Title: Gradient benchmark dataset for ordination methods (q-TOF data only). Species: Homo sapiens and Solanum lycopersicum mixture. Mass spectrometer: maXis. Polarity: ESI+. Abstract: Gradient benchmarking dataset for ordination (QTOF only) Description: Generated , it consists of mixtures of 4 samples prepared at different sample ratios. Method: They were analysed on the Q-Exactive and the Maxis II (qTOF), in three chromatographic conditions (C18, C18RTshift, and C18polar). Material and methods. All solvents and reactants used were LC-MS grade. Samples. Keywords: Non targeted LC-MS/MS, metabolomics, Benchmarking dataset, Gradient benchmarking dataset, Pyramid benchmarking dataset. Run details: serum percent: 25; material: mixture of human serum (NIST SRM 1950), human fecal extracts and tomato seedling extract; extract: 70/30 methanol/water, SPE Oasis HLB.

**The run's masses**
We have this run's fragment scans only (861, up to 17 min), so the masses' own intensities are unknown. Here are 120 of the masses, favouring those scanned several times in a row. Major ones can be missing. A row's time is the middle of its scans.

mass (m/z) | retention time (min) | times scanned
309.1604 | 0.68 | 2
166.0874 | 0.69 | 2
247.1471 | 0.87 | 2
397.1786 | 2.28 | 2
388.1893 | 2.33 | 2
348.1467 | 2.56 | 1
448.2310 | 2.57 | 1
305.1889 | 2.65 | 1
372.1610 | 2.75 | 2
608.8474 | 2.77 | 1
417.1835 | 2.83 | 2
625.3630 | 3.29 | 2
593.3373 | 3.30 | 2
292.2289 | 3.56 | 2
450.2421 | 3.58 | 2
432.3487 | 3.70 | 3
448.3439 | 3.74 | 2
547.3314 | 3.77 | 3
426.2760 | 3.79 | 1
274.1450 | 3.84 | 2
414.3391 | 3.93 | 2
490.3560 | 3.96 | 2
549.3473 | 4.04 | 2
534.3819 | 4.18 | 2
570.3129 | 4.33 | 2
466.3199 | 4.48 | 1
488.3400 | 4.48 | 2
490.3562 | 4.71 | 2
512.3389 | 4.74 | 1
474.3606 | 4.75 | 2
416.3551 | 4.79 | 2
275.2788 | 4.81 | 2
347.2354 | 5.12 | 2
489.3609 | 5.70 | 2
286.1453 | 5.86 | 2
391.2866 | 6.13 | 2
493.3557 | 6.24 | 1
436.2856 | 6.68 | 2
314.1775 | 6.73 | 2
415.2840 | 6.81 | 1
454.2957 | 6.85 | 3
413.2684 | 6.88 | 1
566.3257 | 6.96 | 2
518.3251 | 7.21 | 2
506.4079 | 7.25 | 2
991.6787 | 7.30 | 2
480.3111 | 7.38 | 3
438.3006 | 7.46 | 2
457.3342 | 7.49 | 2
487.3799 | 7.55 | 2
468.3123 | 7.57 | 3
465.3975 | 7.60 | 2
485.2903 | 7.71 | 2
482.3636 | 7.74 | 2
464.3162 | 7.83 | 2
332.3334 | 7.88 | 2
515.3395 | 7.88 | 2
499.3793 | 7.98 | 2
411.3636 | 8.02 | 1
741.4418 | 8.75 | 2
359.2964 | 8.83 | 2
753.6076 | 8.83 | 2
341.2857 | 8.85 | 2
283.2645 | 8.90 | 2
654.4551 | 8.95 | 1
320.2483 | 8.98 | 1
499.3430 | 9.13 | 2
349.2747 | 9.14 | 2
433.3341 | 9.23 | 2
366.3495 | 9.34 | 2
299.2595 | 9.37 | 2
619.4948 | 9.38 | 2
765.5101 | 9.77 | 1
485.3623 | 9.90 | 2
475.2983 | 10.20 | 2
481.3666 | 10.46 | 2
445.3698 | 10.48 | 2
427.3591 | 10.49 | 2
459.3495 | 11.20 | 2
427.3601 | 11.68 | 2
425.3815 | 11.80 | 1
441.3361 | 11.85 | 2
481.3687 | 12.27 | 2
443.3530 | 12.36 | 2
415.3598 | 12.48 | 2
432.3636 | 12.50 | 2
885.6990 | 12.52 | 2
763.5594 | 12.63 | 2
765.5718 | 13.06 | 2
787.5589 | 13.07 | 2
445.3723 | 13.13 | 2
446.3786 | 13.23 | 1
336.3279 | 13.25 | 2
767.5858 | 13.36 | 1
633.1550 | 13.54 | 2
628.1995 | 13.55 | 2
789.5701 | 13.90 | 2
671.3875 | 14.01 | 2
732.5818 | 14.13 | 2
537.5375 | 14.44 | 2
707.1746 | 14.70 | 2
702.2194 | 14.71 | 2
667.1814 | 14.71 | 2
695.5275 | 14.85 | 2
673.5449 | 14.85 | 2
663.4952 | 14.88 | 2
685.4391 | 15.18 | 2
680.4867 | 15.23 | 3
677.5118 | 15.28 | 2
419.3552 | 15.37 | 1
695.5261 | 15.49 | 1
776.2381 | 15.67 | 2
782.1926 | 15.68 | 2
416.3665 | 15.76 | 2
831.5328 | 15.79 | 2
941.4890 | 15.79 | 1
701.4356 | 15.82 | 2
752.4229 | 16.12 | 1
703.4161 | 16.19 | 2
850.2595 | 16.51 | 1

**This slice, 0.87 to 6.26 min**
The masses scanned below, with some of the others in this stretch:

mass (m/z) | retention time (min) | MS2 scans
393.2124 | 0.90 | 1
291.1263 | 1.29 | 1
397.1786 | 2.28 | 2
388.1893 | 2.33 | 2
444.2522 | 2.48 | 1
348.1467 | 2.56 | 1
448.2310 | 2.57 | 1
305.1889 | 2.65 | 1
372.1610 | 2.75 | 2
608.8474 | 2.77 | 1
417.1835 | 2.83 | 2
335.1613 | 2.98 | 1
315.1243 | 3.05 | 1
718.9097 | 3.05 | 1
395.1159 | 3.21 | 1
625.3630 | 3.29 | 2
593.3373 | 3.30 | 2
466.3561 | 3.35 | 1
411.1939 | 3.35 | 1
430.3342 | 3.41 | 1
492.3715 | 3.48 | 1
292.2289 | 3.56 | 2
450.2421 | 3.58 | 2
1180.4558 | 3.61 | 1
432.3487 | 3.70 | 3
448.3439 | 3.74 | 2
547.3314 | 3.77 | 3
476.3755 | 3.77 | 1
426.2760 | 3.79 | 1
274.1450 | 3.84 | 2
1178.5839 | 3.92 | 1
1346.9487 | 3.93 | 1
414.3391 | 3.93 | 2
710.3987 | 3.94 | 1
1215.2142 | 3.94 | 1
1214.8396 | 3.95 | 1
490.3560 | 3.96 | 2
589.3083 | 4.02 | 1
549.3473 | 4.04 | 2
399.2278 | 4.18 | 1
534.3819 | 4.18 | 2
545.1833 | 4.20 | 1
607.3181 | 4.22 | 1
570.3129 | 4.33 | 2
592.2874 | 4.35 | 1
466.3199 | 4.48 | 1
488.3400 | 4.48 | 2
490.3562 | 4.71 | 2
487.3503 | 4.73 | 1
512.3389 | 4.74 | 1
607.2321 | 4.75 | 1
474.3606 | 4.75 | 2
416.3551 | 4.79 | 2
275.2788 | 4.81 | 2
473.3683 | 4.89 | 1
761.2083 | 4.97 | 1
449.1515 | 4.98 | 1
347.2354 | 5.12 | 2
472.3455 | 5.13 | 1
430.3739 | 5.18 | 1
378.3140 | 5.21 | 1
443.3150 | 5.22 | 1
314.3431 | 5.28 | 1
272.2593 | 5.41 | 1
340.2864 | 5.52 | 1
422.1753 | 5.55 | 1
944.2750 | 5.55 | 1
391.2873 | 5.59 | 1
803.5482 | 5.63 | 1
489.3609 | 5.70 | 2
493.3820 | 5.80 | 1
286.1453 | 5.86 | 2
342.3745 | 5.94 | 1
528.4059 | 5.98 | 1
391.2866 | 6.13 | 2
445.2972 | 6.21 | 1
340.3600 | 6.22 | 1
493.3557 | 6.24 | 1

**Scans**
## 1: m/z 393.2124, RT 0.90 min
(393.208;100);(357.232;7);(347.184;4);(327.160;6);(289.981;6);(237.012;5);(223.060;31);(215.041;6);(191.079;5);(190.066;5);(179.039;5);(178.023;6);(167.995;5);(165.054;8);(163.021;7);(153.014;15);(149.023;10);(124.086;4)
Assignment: Neutral losses: HCl to 357.232. Fragments with one fitting formula: 124.086 C6H10N3+.

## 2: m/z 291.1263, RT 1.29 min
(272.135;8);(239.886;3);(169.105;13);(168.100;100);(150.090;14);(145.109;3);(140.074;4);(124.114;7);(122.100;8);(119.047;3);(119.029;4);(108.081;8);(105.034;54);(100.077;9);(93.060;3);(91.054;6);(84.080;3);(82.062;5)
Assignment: Fragments with one fitting formula: 91.054 C7H7+. Tentative formulas, best first: C17H15N4O+ 0.20.

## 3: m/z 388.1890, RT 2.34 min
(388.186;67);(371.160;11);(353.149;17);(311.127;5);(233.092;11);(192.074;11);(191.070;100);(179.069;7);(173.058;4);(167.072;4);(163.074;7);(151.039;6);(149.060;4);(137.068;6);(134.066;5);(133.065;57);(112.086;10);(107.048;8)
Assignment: Assigned ions: 353.149 C20H21N2O4+, 233.092 C12H13N2O3+, 191.070 C11H11O3+, 133.065 C9H9O+. Likely formula C20H25N3O5 ([M+H]+, ion C20H26N3O5+).

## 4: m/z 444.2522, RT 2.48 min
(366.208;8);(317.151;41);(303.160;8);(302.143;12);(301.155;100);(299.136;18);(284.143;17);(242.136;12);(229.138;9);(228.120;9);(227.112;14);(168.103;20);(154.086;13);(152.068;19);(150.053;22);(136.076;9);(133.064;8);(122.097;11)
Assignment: Ion formula probably C24H34N3O5+. A better scan would help confirm this.

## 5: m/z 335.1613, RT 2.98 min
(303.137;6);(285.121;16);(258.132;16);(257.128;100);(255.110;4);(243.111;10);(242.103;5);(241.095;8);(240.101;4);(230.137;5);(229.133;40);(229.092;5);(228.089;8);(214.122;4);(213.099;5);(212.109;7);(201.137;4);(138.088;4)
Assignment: Fragment formulas: 257.128 C15H17N2O2+, 229.133 C14H17N2O+. Likely formula C17H22N2O5 ([M+H]+, ion C17H23N2O5+).

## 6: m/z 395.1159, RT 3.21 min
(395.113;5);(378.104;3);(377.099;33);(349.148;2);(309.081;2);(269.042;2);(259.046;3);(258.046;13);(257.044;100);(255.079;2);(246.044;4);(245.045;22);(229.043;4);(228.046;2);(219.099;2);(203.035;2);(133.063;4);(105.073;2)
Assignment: Likely formula C22H18O7 ([M+H]+, ion C22H19O7+).

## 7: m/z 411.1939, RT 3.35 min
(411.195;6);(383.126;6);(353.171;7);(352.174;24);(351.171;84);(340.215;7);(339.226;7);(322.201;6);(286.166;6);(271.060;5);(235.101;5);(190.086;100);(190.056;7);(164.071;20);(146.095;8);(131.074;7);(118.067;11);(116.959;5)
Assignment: Peaks explained: 351.171 C21H23N2O3+, 190.086 C11H12NO2+, 164.071 C9H10NO2+. Likely formula C23H26N2O5 ([M+H]+, ion C23H27N2O5+).
Ranked candidates for C23H26N2O5 [M+H]+:
  COC(=O)C(CCc1ccccc1)NC1CCc2ccccc2N(CC(=O)O)C1=O (in silico), p=0.12
  none of these, p=0.88

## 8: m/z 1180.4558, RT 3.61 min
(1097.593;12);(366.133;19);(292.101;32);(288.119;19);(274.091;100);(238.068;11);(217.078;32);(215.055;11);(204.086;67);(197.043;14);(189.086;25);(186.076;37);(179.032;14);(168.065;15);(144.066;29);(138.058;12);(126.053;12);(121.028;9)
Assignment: Fragments with one fitting formula: 168.065 C8H10NO3+, 144.066 C6H10NO3+.

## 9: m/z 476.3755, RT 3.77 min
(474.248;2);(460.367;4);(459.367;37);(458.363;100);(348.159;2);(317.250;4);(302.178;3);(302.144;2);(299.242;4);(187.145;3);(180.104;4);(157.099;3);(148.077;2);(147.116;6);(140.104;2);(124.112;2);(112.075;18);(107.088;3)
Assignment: Assigned ions: 458.363 C29H48NO3+, 147.116 C11H15+, 112.075 C6H10NO+. Composition C29H50NO4+; not identified further.

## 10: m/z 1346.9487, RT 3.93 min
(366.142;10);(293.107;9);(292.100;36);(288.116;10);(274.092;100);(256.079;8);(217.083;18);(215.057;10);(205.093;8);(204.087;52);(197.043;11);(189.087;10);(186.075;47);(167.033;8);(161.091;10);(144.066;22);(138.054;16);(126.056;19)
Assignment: Fragments with one fitting formula: 161.091 C6H13N2O3+, 144.066 C6H10NO3+.

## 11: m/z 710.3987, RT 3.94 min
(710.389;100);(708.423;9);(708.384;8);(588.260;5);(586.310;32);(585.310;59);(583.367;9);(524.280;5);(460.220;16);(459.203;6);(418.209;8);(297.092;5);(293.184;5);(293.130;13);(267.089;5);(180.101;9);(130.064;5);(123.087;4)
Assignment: Fragments with one fitting formula: 130.064 C9H8N+.

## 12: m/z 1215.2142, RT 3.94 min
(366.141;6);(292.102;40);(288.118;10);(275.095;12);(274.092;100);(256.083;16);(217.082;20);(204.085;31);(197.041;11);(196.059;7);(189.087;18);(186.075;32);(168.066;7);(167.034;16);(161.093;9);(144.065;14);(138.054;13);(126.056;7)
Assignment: Fragments with one fitting formula: 168.066 C8H10NO3+, 144.065 C6H10NO3+.

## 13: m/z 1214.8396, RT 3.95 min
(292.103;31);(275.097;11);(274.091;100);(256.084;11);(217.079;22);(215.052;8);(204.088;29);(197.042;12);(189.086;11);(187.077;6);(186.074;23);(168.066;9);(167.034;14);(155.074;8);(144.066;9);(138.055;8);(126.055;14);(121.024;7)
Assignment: Fragments with one fitting formula: 168.066 C8H10NO3+, 144.066 C6H10NO3+, 138.055 C7H8NO2+, 126.055 C6H8NO2+.

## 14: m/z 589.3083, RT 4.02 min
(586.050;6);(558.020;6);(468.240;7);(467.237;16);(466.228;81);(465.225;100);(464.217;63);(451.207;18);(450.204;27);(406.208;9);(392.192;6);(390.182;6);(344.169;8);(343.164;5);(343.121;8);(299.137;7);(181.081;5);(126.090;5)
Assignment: Assigned product ions: 464.217 C26H30N3O5+, 450.204 C30H28NO3+, 343.164 C19H23N2O4+, 299.137 C17H19N2O3+. Likely formula C33H40N4O6 ([M+H]+, ion C33H41N4O6+). Class: Tetrapyrroles and derivatives.
Ranked candidates for C33H40N4O6 [M+H]+:
  CC=C1C(=CC2=NC(=Cc3[nH]c(CC4NC(=O)C(CC)=C4C)c(C)c3CCC(=O)O)C(CCC(=O)O)=C2C)NC(=O)C1C (in silico), p=0.14
  none of these, p=0.86

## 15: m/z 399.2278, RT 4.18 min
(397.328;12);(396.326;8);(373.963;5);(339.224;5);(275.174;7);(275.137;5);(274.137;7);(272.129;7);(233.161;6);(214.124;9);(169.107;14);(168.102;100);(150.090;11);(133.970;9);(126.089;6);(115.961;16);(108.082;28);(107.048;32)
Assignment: Likely formula C23H30N2O4 ([M+H]+, ion C23H31N2O4+). A better scan would help confirm this.

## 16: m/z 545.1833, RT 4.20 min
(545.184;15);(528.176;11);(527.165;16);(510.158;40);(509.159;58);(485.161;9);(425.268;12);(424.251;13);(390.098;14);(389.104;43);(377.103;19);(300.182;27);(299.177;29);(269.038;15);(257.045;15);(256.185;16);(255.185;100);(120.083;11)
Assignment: Neutral losses: 2 H2O to 509.159. Tentative formulas, best first: C23H33N2O11S+ 0.10.

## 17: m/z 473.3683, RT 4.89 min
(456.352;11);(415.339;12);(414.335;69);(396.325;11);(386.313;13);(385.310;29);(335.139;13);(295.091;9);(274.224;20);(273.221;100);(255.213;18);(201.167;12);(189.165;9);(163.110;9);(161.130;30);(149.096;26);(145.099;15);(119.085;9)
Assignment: Fragments with one fitting formula: 149.096 C10H13O+, 119.085 C9H11+.

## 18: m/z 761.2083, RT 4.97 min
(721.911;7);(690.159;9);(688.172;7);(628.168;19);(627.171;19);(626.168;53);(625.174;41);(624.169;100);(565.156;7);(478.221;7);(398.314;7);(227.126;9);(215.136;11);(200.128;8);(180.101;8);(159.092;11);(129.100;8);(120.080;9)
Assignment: Fragments with one fitting formula: 159.092 C10H11N2+, 120.080 C8H10N+.

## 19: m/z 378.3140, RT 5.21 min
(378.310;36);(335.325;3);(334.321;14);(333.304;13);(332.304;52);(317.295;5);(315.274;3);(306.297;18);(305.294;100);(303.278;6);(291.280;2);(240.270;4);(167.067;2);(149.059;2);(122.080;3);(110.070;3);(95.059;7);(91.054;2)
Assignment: Assigned ions: 334.321 C21H40N3+, 332.304 C21H38N3+, 305.294 C20H37N2+. Likely formula C22H39N3O2 ([M+H]+, ion C22H40N3O2+). Class: Carboxylic acids and derivatives.
Ranked candidates for C22H39N3O2 [M+H]+:
  CCCCCCCCCCCCCCCC1NC(C(=O)O)Cc2[nH]cnc21 (in silico), p=0.19
  none of these, p=0.81

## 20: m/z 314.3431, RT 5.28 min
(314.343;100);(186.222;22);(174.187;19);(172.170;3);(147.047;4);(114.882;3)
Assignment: Assigned ions: 186.222 C12H28N+, 172.170 C10H22NO+. Composition C20H44NO+; not identified further.

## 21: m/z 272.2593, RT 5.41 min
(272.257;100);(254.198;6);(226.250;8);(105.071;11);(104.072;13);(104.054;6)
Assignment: Neutral losses: CH2O2 to 226.250. Ion formula probably C16H34NO2+.

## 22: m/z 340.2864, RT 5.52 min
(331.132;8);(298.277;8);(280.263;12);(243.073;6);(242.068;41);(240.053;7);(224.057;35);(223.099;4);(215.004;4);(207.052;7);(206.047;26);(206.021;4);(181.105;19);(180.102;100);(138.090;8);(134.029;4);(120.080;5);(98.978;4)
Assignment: Neutral losses: C2H4O2 to 280.263. Fragments: 280.263 C18H34NO+, 180.102 C10H14NO2+. Composition C20H38NO3+; not identified further. Much of the strong signal is not assigned to this ion.

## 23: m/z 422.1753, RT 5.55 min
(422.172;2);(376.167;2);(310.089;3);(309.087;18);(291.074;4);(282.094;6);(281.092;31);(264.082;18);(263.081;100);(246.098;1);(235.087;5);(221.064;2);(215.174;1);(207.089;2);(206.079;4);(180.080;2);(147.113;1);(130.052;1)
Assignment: Assigned product ions: 309.087 C17H13N2O4+, 291.074 C17H11N2O3+, 281.092 C16H13N2O3+, 263.081 C16H11N2O2+, 235.087 C15H11N2O+. Likely formula C23H23N3O5 ([M+H]+, ion C23H24N3O5+). Class: Harmala alkaloids.
Ranked candidates for C23H23N3O5 [M+H]+:
  CC(C)CC(NC(=O)c1cc2c([nH]c3ccccc32)c(-c2ccc(CO)o2)n1)C(=O)O (in silico), p=0.11
  CCC(C)C(NC(=O)c1cc2c([nH]c3ccccc32)c(-c2ccc(CO)o2)n1)C(=O)O (in silico), p=0.08
  none of these, p=0.81

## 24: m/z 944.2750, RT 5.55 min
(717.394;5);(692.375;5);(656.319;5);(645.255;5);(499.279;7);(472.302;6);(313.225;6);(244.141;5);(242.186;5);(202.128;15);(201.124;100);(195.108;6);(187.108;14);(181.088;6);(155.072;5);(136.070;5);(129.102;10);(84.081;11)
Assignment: Fragments with one fitting formula: 129.102 C6H13N2O+, 84.081 C5H10N+.

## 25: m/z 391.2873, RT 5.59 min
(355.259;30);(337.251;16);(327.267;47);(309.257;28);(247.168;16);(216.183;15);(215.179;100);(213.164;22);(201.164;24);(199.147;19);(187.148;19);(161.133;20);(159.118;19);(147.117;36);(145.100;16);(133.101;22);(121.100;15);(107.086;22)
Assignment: Fragments: 327.267 C23H35O+, 215.179 C16H23+. Neutral formula C24H38O4 ([M+H]+); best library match 12-Ketolithocholic acid, SMILES CC(CCC(=O)O)C1CCC2C3CCC4CC(O)CCC4(C)C3CC(=O)C12C. Belongs to Steroids and steroid derivatives.

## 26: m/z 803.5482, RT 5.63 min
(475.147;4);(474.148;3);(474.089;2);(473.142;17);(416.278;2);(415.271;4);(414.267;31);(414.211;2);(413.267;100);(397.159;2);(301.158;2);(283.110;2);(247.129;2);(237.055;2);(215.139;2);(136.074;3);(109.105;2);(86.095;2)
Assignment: Elutes with scan 25, and the two masses fit one molecule, C24H38O4, as [M+H]+ there and [2M+Na]+ here. So this ion is probably C48H76NaO8+.

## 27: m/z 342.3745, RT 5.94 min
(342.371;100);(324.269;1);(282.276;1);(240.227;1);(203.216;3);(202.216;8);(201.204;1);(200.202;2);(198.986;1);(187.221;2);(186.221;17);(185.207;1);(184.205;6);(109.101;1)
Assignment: Assigned product ions: 202.216 C12H28NO+, 186.221 C12H28N+, 184.205 C12H26N+, 109.101 C8H13+. Likely formula C22H48NO ([M]+, ion C22H48NO+).
Ranked candidates for C22H48NO [M]+:
  CCCCCCCCCC[N+](C)(C)CCCCCCCCCCO (in silico), p=0.21
  none of these, p=0.79

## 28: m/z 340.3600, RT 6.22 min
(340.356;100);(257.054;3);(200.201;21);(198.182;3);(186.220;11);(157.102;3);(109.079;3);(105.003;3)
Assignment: Ion formula probably C22H46NO+. The call may need more than this one scan.
Ranked candidates for C22H46NO [M]+:
  CCCCCCCCCC[N+](C)(C)CCCCCCCCC(C)=O (in silico), p=0.11
  none of these, p=0.89

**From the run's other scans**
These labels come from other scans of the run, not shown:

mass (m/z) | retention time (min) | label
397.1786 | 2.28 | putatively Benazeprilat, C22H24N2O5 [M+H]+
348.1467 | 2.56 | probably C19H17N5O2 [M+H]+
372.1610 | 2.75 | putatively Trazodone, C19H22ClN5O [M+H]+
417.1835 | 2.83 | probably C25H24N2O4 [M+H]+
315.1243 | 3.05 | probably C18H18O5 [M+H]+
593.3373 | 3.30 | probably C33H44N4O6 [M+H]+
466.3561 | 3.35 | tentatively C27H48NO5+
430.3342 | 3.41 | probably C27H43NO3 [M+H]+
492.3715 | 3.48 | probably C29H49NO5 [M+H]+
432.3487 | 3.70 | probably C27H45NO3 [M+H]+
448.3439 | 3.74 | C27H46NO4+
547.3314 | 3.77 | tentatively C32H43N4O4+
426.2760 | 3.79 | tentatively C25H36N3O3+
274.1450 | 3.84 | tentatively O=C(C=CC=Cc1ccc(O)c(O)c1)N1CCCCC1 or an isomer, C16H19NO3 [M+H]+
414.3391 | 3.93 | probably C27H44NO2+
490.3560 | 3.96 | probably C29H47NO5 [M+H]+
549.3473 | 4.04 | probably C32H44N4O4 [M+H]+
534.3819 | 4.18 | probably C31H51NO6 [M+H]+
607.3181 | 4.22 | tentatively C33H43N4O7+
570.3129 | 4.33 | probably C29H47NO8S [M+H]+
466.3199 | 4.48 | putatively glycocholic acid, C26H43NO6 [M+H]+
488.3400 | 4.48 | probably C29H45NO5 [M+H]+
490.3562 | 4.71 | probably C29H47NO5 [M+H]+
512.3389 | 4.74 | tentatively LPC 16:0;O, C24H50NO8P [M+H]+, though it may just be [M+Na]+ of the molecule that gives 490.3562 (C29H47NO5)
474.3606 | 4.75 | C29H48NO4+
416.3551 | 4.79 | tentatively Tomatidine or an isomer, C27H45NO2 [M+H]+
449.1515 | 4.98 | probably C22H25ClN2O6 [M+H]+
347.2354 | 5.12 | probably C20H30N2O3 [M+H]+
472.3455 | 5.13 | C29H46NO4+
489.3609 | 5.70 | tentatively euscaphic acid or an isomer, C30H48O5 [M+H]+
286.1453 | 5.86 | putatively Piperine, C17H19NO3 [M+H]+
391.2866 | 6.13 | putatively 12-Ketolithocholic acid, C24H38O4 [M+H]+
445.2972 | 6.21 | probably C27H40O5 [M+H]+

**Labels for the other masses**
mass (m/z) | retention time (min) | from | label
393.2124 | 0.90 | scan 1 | unknown
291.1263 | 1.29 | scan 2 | unknown
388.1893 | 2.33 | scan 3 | probably C20H25N3O5 [M+H]+
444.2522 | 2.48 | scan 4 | tentatively C24H34N3O5+
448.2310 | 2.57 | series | probably a PEG-type polymer or detergent, in a series 44.026 Da apart in neutral mass
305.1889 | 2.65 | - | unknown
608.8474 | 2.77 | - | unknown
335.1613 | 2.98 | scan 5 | probably C17H22N2O5 [M+H]+
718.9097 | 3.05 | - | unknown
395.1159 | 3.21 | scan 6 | probably C22H18O7 [M+H]+
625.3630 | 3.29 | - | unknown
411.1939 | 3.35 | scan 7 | probably C23H26N2O5 [M+H]+
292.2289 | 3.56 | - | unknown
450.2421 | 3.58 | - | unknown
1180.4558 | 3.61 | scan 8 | unknown
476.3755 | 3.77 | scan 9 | C29H50NO4+
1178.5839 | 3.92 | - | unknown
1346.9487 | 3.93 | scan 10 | unknown
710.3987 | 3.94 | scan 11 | unknown
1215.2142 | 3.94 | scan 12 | unknown
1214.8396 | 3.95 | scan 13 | unknown
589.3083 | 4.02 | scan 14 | probably C33H40N4O6 [M+H]+
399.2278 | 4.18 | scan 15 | probably C23H30N2O4 [M+H]+
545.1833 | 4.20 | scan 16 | unknown
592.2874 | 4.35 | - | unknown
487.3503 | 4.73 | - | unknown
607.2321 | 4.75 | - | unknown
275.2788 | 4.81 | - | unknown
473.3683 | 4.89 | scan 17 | unknown
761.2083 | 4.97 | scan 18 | unknown
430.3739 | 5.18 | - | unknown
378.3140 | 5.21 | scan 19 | probably C22H39N3O2 [M+H]+
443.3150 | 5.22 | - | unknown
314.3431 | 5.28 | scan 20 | probably C20H44NO+
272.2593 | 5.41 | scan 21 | tentatively C16H34NO2+
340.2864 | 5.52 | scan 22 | probably C20H38NO3+ (the spectrum may be mixed)
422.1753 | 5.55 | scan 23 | probably C23H23N3O5 [M+H]+
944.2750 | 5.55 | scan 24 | unknown
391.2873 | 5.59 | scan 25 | putatively 12-Ketolithocholic acid, C24H38O4 [M+H]+
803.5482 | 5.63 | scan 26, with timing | probably [2M+Na]+ of the molecule that gives 391.2873 (putatively 12-Ketolithocholic acid)
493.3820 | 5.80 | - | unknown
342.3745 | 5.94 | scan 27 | probably C22H48NO [M]+
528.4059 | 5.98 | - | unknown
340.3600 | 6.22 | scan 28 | tentatively C22H46NO+
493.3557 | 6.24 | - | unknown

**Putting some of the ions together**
- At 5.59 min, 2 masses probably come from one molecule, putatively 12-Ketolithocholic acid (C24H38O4): 391.2873 [M+H]+ and 803.5482 [2M+Na]+.